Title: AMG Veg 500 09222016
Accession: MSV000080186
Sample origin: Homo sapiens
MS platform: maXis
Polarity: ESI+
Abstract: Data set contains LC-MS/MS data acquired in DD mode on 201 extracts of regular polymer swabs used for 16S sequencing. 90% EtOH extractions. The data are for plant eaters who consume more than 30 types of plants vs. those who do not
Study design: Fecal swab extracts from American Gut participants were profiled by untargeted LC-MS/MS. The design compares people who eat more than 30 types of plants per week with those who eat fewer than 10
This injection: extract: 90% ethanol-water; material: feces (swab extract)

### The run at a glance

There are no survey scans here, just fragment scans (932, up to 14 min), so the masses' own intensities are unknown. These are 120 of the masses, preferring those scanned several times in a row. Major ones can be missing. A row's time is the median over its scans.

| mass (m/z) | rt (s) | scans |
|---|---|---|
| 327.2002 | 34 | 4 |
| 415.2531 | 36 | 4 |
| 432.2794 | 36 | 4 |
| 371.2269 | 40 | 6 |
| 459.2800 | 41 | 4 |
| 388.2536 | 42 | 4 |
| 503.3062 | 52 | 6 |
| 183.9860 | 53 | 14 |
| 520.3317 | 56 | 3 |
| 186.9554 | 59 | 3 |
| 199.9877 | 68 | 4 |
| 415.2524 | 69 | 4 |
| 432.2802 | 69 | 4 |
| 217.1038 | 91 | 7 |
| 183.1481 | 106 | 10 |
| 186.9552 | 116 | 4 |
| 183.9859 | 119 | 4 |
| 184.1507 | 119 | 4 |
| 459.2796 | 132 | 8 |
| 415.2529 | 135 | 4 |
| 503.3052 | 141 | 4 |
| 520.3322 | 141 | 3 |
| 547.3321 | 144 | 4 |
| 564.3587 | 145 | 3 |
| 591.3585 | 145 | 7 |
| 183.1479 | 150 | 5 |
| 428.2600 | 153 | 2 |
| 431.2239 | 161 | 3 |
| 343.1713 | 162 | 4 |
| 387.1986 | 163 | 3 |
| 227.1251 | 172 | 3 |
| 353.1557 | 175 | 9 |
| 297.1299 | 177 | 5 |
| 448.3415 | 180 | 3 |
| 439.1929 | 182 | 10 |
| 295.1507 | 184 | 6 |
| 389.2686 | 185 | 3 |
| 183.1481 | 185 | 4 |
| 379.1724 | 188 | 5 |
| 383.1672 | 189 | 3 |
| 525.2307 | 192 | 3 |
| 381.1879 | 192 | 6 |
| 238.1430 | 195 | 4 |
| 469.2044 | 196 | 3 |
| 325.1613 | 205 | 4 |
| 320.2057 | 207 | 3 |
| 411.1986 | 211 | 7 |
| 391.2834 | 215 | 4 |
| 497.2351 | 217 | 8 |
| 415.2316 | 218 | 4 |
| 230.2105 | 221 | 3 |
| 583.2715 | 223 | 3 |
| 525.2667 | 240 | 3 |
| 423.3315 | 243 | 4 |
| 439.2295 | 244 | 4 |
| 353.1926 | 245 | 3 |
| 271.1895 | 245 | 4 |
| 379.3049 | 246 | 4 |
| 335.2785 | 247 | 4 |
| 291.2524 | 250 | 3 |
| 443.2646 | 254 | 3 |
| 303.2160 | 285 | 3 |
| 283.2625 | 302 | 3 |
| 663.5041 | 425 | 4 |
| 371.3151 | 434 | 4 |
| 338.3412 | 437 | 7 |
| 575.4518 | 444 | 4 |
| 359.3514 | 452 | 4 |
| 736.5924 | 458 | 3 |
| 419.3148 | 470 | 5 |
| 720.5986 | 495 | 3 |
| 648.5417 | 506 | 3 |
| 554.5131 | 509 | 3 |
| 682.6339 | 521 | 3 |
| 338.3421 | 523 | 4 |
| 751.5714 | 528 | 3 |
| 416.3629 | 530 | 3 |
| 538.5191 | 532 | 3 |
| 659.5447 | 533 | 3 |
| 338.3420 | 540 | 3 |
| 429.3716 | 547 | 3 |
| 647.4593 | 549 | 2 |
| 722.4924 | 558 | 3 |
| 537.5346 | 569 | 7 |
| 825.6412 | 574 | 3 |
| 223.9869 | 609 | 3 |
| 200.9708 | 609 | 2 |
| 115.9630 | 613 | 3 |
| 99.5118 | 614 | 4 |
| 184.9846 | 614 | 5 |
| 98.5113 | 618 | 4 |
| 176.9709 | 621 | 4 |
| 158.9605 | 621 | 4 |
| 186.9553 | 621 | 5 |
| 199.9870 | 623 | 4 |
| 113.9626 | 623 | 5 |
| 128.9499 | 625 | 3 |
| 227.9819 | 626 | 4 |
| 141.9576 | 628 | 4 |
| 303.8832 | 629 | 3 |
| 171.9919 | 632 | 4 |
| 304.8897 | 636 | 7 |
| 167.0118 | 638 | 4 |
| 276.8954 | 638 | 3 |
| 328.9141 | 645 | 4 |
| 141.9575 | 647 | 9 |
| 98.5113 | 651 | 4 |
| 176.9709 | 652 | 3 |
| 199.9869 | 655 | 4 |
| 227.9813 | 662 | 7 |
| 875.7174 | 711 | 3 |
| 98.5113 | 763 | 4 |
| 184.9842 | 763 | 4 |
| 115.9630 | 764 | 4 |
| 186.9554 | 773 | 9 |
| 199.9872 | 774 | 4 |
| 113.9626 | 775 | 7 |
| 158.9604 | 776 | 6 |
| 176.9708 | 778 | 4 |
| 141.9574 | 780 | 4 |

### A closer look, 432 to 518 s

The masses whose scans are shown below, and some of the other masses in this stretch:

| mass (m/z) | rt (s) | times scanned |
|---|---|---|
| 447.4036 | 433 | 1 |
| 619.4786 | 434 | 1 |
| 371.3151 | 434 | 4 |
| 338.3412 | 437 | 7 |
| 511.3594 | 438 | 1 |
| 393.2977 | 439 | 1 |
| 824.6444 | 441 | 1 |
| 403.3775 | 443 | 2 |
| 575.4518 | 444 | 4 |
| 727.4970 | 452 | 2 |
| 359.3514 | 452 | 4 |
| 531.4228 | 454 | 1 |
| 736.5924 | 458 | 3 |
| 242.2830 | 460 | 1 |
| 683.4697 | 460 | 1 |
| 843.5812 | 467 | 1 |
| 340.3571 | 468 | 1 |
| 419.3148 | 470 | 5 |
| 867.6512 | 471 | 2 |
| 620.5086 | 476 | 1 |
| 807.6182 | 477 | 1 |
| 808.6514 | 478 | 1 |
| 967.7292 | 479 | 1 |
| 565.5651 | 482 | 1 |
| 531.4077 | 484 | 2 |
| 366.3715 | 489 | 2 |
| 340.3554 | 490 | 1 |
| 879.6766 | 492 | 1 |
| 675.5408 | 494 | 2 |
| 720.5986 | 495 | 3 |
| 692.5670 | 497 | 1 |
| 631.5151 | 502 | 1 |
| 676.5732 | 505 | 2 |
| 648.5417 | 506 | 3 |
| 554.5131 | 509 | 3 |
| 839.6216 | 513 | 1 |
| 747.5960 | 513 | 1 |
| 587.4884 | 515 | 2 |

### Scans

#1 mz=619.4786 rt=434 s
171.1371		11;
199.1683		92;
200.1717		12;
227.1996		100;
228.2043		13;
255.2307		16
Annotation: [M+H]+ of C34H66O9; probably CCCCCCCCCCCC(=O)OCCOCCOCCOCCOCCOCCOC(=O)CCCCCCCCC or a near isomer.
Assigned peaks: 255.2307 C16H31O2+; 227.1996 C14H27O2+; 199.1683 C12H23O2+; 171.1371 C10H19O2+

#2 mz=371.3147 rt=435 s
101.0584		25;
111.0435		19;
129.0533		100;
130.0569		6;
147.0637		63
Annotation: Level 2: Di(2-ethylhexyl) adipate | C22H42O4 | [M+H]+ | CCCCC(CC)COC(=O)CCCCC(=O)OCC(CC)CCCC. (Fatty Acyls).
Assigned peaks: 147.0637 C6H11O4+; 129.0533 C6H9O3+; 111.0435 C6H7O2+; 101.0584 C5H9O2+

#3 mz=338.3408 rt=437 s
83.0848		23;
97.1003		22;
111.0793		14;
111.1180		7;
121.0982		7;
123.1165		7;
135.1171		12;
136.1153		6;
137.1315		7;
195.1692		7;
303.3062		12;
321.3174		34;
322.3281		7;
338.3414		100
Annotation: Unassigned.

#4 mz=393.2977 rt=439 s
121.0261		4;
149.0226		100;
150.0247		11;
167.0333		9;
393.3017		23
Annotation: Elutes with scan 2, and together they fit one molecule, C22H42O4, as [M+H]+ there and [M+Na]+ here. That would make the ion C22H42NaO4+.

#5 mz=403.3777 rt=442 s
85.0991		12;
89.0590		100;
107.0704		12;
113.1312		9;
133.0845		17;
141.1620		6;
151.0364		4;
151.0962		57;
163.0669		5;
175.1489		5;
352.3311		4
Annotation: Likely formula C24H50O4 ([M+H]+, ion C24H51O4+). This scan alone may not settle the call.
Candidates for C24H50O4 [M+H]+, with the chance of each: 2-[2-(2-octadecoxyethoxy)ethoxy]ethanol, CCCCCCCCCCCCCCCCCCOCCOCCOCCO (31%); 1-[2-[2-(2-nonoxyethoxy)ethoxy]ethoxy]nonane, CCCCCCCCCOCCOCCOCCOCCCCCCCCC (3%); none of these (66%)
Assigned peaks: 141.1620 C10H21+; 113.1312 C8H17+

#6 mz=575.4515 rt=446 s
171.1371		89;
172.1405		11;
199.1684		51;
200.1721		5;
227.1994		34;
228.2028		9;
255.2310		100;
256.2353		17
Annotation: Tentative composition C32H63O8+.
Candidates for C32H62O8 [M+H]+, with the chance of each: CCCCCCCCCCCCCC(=O)OCCOCCOCCOCCOCCOC(=O)CCCCCCC (in silico) (16%); none of these (84%)
Assigned peaks: 255.2310 C16H31O2+; 227.1994 C14H27O2+; 199.1684 C12H23O2+; 171.1371 C10H19O2+

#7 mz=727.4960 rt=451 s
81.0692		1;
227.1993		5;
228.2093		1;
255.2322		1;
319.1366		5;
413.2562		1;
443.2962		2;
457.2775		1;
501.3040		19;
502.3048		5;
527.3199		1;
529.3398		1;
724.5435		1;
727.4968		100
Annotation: No annotation.

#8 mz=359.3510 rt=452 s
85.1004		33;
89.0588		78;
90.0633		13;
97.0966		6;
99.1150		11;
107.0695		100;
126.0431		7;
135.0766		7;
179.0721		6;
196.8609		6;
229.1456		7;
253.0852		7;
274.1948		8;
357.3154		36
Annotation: Likely formula C22H46O3 ([M+H]+, ion C22H47O3+). This scan alone may not settle the call.
Candidates for C22H46O3 [M+H]+, with the chance of each: 2-(2-octadecoxyethoxy)ethanol, CCCCCCCCCCCCCCCCCCOCCOCCO (44%); 2-[2-(16-methylheptadecoxy)ethoxy]ethanol, CC(C)CCCCCCCCCCCCCCCOCCOCCO (5%); none of these (51%)
Assigned peaks: 107.0695 C4H11O3+; 99.1150 C7H15+; 85.1004 C6H13+

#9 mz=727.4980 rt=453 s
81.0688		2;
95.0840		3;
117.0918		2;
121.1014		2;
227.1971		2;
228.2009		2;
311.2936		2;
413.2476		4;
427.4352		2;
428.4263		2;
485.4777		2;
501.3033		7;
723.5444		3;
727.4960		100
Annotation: Tentative composition C40H71O11+.

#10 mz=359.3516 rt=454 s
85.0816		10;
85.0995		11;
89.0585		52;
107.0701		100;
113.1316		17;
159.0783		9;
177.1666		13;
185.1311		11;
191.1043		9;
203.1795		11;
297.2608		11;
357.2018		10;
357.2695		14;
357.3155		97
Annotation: Likely formula C22H46O3 ([M+H]+, ion C22H47O3+). This scan alone may not settle the call.
Candidates for C22H46O3 [M+H]+, with the chance of each: 2-(2-octadecoxyethoxy)ethanol, CCCCCCCCCCCCCCCCCCOCCOCCO (44%); 2-[2-(16-methylheptadecoxy)ethoxy]ethanol, CC(C)CCCCCCCCCCCCCCCOCCOCCO (5%); none of these (51%)
Assigned peaks: 113.1316 C8H17+; 107.0701 C4H11O3+; 85.0995 C6H13+

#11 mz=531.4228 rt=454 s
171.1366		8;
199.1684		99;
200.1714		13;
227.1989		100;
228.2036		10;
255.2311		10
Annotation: Tentative composition C30H59O7+.
Candidates for C30H58O7 [M+H]+, with the chance of each: CCCCCCCCCCCC(=O)OCCOCCOCCOCCOC(=O)CCCCCCCCC (48%); none of these (52%)
Assigned peaks: 255.2311 C16H31O2+; 227.1989 C14H27O2+; 199.1684 C12H23O2+; 171.1366 C10H19O2+

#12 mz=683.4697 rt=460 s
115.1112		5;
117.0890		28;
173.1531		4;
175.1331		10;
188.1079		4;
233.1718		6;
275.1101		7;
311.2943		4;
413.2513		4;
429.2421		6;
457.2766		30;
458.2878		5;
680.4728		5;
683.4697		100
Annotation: Unassigned.

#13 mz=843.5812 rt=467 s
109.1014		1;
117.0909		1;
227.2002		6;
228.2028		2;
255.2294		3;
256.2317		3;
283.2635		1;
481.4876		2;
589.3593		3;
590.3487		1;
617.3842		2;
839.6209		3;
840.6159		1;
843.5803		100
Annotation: No annotation.

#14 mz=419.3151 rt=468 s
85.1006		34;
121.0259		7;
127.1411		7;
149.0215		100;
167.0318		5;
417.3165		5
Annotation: Likely formula C26H42O4 ([M+H]+, ion C26H43O4+). Likely class: Benzene and substituted derivatives. This scan alone may not settle the call.
Candidates for C26H42O4 [M+H]+, with the chance of each: Diisononyl phthalate, CC(C)CCCCCCOC(=O)c1ccccc1C(=O)OCCCCCCC(C)C (27%); Octyl decyl phthalate, CCCCCCCCCCOC(=O)c1ccccc1C(=O)OCCCCCCCC (4%); Dinonyl phthalate, CCCCCCCCCOC(=O)c1ccccc1C(=O)OCCCCCCCCC (4%); bis(2-ethylheptyl) benzene-1,2-dicarboxylate, CCCCCC(CC)COC(=O)c1ccccc1C(=O)OCC(CC)CCCCC (4%); none of these (61%)
Assigned peaks: 167.0318 C8H7O4+; 149.0215 C8H5O3+; 85.1006 C6H13+

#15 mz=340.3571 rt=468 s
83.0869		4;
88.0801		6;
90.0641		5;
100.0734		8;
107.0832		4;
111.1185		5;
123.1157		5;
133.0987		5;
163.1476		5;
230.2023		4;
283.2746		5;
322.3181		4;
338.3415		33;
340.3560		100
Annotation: Unknown.

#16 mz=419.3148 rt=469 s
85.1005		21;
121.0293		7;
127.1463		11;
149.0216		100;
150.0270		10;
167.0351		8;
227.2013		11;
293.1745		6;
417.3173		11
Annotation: Likely formula C26H42O4 ([M+H]+, ion C26H43O4+). Likely class: Benzene and substituted derivatives. This scan alone may not settle the call.
Assigned peaks: 149.0216 C8H5O3+; 127.1463 C9H19+; 85.1005 C6H13+

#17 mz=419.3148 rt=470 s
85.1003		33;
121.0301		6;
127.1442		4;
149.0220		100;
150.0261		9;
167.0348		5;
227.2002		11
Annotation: Likely formula C26H42O4 ([M+H]+, ion C26H43O4+). Likely class: Benzene and substituted derivatives. This scan alone may not settle the call.
Candidates for C26H42O4 [M+H]+, with the chance of each: Diisononyl phthalate, CC(C)CCCCCCOC(=O)c1ccccc1C(=O)OCCCCCCC(C)C (24%); Octyl decyl phthalate, CCCCCCCCCCOC(=O)c1ccccc1C(=O)OCCCCCCCC (5%); Dinonyl phthalate, CCCCCCCCCOC(=O)c1ccccc1C(=O)OCCCCCCCCC (3%); none of these (68%)
Assigned peaks: 149.0220 C8H5O3+; 85.1003 C6H13+

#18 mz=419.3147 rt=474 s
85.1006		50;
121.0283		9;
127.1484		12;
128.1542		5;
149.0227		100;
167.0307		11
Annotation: Likely formula C26H42O4 ([M+H]+, ion C26H43O4+). Likely class: Benzene and substituted derivatives. This scan alone may not settle the call.
Assigned peaks: 149.0227 C8H5O3+; 121.0283 C7H5O2+; 85.1006 C6H13+

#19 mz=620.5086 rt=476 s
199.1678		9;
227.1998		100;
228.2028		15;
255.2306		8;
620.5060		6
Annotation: [M+NH4]+ of C34H66O8; a weak lead is CCCCCCCCCCCC(=O)OCCOCCOCCOCCOCCOC(=O)CCCCCCCCCCC or something close to it. Likely class: Fatty Acyls.
Assigned peaks: 620.5060 C34H70NO8+ precursor; 255.2306 C16H31O2+; 227.1998 C14H27O2+; 199.1678 C12H23O2+

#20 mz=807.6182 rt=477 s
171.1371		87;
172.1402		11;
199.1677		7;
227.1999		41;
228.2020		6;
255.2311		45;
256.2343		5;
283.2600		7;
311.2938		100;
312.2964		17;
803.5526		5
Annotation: Tentative composition C44H87O12+.
Assigned peaks: 283.2600 C18H35O2+; 255.2311 C16H31O2+; 227.1999 C14H27O2+; 199.1677 C12H23O2+; 171.1371 C10H19O2+

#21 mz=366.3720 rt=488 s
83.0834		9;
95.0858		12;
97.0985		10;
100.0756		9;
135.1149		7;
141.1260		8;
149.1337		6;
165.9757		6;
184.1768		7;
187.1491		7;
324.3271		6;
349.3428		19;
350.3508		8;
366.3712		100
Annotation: Likely the lipid FA 24:1 amide (C24H47NO, [M+H]+).

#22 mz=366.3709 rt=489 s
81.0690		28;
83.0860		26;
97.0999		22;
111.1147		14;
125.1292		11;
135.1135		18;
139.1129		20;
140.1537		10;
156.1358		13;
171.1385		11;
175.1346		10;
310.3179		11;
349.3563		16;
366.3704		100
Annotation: Tentative composition C24H48NO+. This scan alone may not settle the call.

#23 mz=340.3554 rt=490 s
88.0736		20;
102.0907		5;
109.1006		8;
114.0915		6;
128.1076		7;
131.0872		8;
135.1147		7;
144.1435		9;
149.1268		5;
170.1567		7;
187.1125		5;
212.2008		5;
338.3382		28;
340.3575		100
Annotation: Not annotated.

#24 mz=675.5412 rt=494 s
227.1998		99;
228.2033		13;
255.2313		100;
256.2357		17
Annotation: Tentative composition C38H75O9+. Another ion of the same compound would help confirm this.

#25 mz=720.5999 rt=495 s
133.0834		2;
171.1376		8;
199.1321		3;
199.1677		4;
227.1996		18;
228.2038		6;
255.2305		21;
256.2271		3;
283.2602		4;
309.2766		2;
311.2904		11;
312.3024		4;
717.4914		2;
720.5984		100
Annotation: No confident match or formula.

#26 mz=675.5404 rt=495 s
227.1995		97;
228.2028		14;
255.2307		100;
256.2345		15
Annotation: Tentative composition C38H75O9+. Another ion of the same compound would help confirm this.
Assigned peaks: 255.2307 C16H31O2+; 227.1995 C14H27O2+

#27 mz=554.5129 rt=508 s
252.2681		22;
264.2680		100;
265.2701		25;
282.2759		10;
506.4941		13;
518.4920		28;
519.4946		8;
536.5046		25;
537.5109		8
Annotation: Composition C34H68NO4+; not identified further. This scan alone may not settle the call.

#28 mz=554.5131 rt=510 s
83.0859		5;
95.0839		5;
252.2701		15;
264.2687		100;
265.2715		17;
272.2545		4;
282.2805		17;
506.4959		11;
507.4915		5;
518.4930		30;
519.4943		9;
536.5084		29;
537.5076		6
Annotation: Composition C34H68NO4+; not identified further. This scan alone may not settle the call.

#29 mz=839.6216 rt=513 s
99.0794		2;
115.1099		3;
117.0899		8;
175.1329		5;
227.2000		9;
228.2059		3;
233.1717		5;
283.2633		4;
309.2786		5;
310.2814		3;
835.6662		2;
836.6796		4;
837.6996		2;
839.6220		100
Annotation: No annotation.

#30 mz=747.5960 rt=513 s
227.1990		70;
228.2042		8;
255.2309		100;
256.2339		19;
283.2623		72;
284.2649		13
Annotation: [M+H]+ of C42H82O10; probably CCCCCCCCCCCCCCCC(=O)OCCOCCOCCOCCOCCOCCOCCOC(=O)CCCCCCCCCCC or a near isomer.
Assigned peaks: 283.2623 C18H35O2+; 255.2309 C16H31O2+; 227.1990 C14H27O2+

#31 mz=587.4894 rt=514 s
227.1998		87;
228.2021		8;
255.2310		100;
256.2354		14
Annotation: Tentative composition C34H67O7+.
Assigned peaks: 255.2310 C16H31O2+; 227.1998 C14H27O2+

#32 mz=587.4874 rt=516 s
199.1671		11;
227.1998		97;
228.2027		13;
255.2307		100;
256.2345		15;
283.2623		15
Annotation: Tentative composition C34H67O7+.
Assigned peaks: 283.2623 C18H35O2+; 255.2307 C16H31O2+; 227.1998 C14H27O2+; 199.1671 C12H23O2+

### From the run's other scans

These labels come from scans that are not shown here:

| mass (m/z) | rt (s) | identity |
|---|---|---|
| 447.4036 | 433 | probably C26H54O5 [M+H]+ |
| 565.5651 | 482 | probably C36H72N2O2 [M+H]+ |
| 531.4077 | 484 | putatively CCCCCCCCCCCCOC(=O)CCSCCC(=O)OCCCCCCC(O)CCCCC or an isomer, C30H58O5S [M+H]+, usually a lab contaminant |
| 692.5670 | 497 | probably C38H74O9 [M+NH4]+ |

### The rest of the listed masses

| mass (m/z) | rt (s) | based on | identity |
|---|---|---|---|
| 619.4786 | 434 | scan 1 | likely CCCCCCCCCCCC(=O)OCCOCCOCCOCCOCCOCCOC(=O)CCCCCCCCC or an isomer, C34H66O9 [M+H]+, usually a lab contaminant |
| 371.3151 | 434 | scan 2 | putatively Di(2-ethylhexyl) adipate, C22H42O4 [M+H]+, usually a lab contaminant |
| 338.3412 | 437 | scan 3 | unassigned |
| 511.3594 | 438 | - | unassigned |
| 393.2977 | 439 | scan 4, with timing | probably [M+Na]+ of the molecule that gives 371.3151 (putatively Di(2-ethylhexyl) adipate), usually a lab contaminant |
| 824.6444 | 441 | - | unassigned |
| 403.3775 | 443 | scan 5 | probably C24H50O4 [M+H]+ |
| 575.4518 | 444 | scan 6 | tentatively C32H63O8+, in a PEG-type series, so probably a contaminant |
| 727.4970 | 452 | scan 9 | tentatively C40H71O11+ |
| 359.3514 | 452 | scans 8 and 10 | probably C22H46O3 [M+H]+ |
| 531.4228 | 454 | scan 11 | tentatively C30H59O7+, in a PEG-type series, so probably a contaminant |
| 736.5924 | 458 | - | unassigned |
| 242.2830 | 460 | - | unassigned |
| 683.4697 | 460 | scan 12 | unassigned |
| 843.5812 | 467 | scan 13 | unassigned |
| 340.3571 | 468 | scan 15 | unassigned |
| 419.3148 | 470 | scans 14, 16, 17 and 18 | probably C26H42O4 [M+H]+ |
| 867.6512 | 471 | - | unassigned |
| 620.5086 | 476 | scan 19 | tentatively CCCCCCCCCCCC(=O)OCCOCCOCCOCCOCCOC(=O)CCCCCCCCCCC or an isomer, C34H66O8 [M+NH4]+, usually a lab contaminant |
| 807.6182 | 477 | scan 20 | tentatively C44H87O12+ |
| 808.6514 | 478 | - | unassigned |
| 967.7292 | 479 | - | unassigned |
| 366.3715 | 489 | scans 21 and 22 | likely FA 24:1 amide, C24H47NO [M+H]+, usually a lab contaminant |
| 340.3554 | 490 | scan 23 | unassigned |
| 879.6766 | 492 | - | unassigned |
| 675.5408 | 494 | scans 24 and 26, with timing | probably [M+H]+ of the molecule that gives 692.5670 (C38H74O9) |
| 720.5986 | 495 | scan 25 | unassigned |
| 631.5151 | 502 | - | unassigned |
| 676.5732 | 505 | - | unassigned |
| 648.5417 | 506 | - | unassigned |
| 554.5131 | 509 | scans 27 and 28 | probably C34H68NO4+ |
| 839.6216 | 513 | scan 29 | unassigned |
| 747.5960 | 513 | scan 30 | likely CCCCCCCCCCCCCCCC(=O)OCCOCCOCCOCCOCCOCCOCCOC(=O)CCCCCCCCCCC or an isomer, C42H82O10 [M+H]+, usually a lab contaminant |
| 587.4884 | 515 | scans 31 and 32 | tentatively C34H67O7+ |

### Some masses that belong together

- At 434 s, 2 masses probably come from one molecule, putatively Di(2-ethylhexyl) adipate (C22H42O4), usually a lab contaminant: 371.3151 [M+H]+ and 393.2977 [M+Na]+.
- At 497 s, 2 masses probably come from one molecule, C38H74O9: 692.5670 [M+NH4]+ and 675.5408 [M+H]+.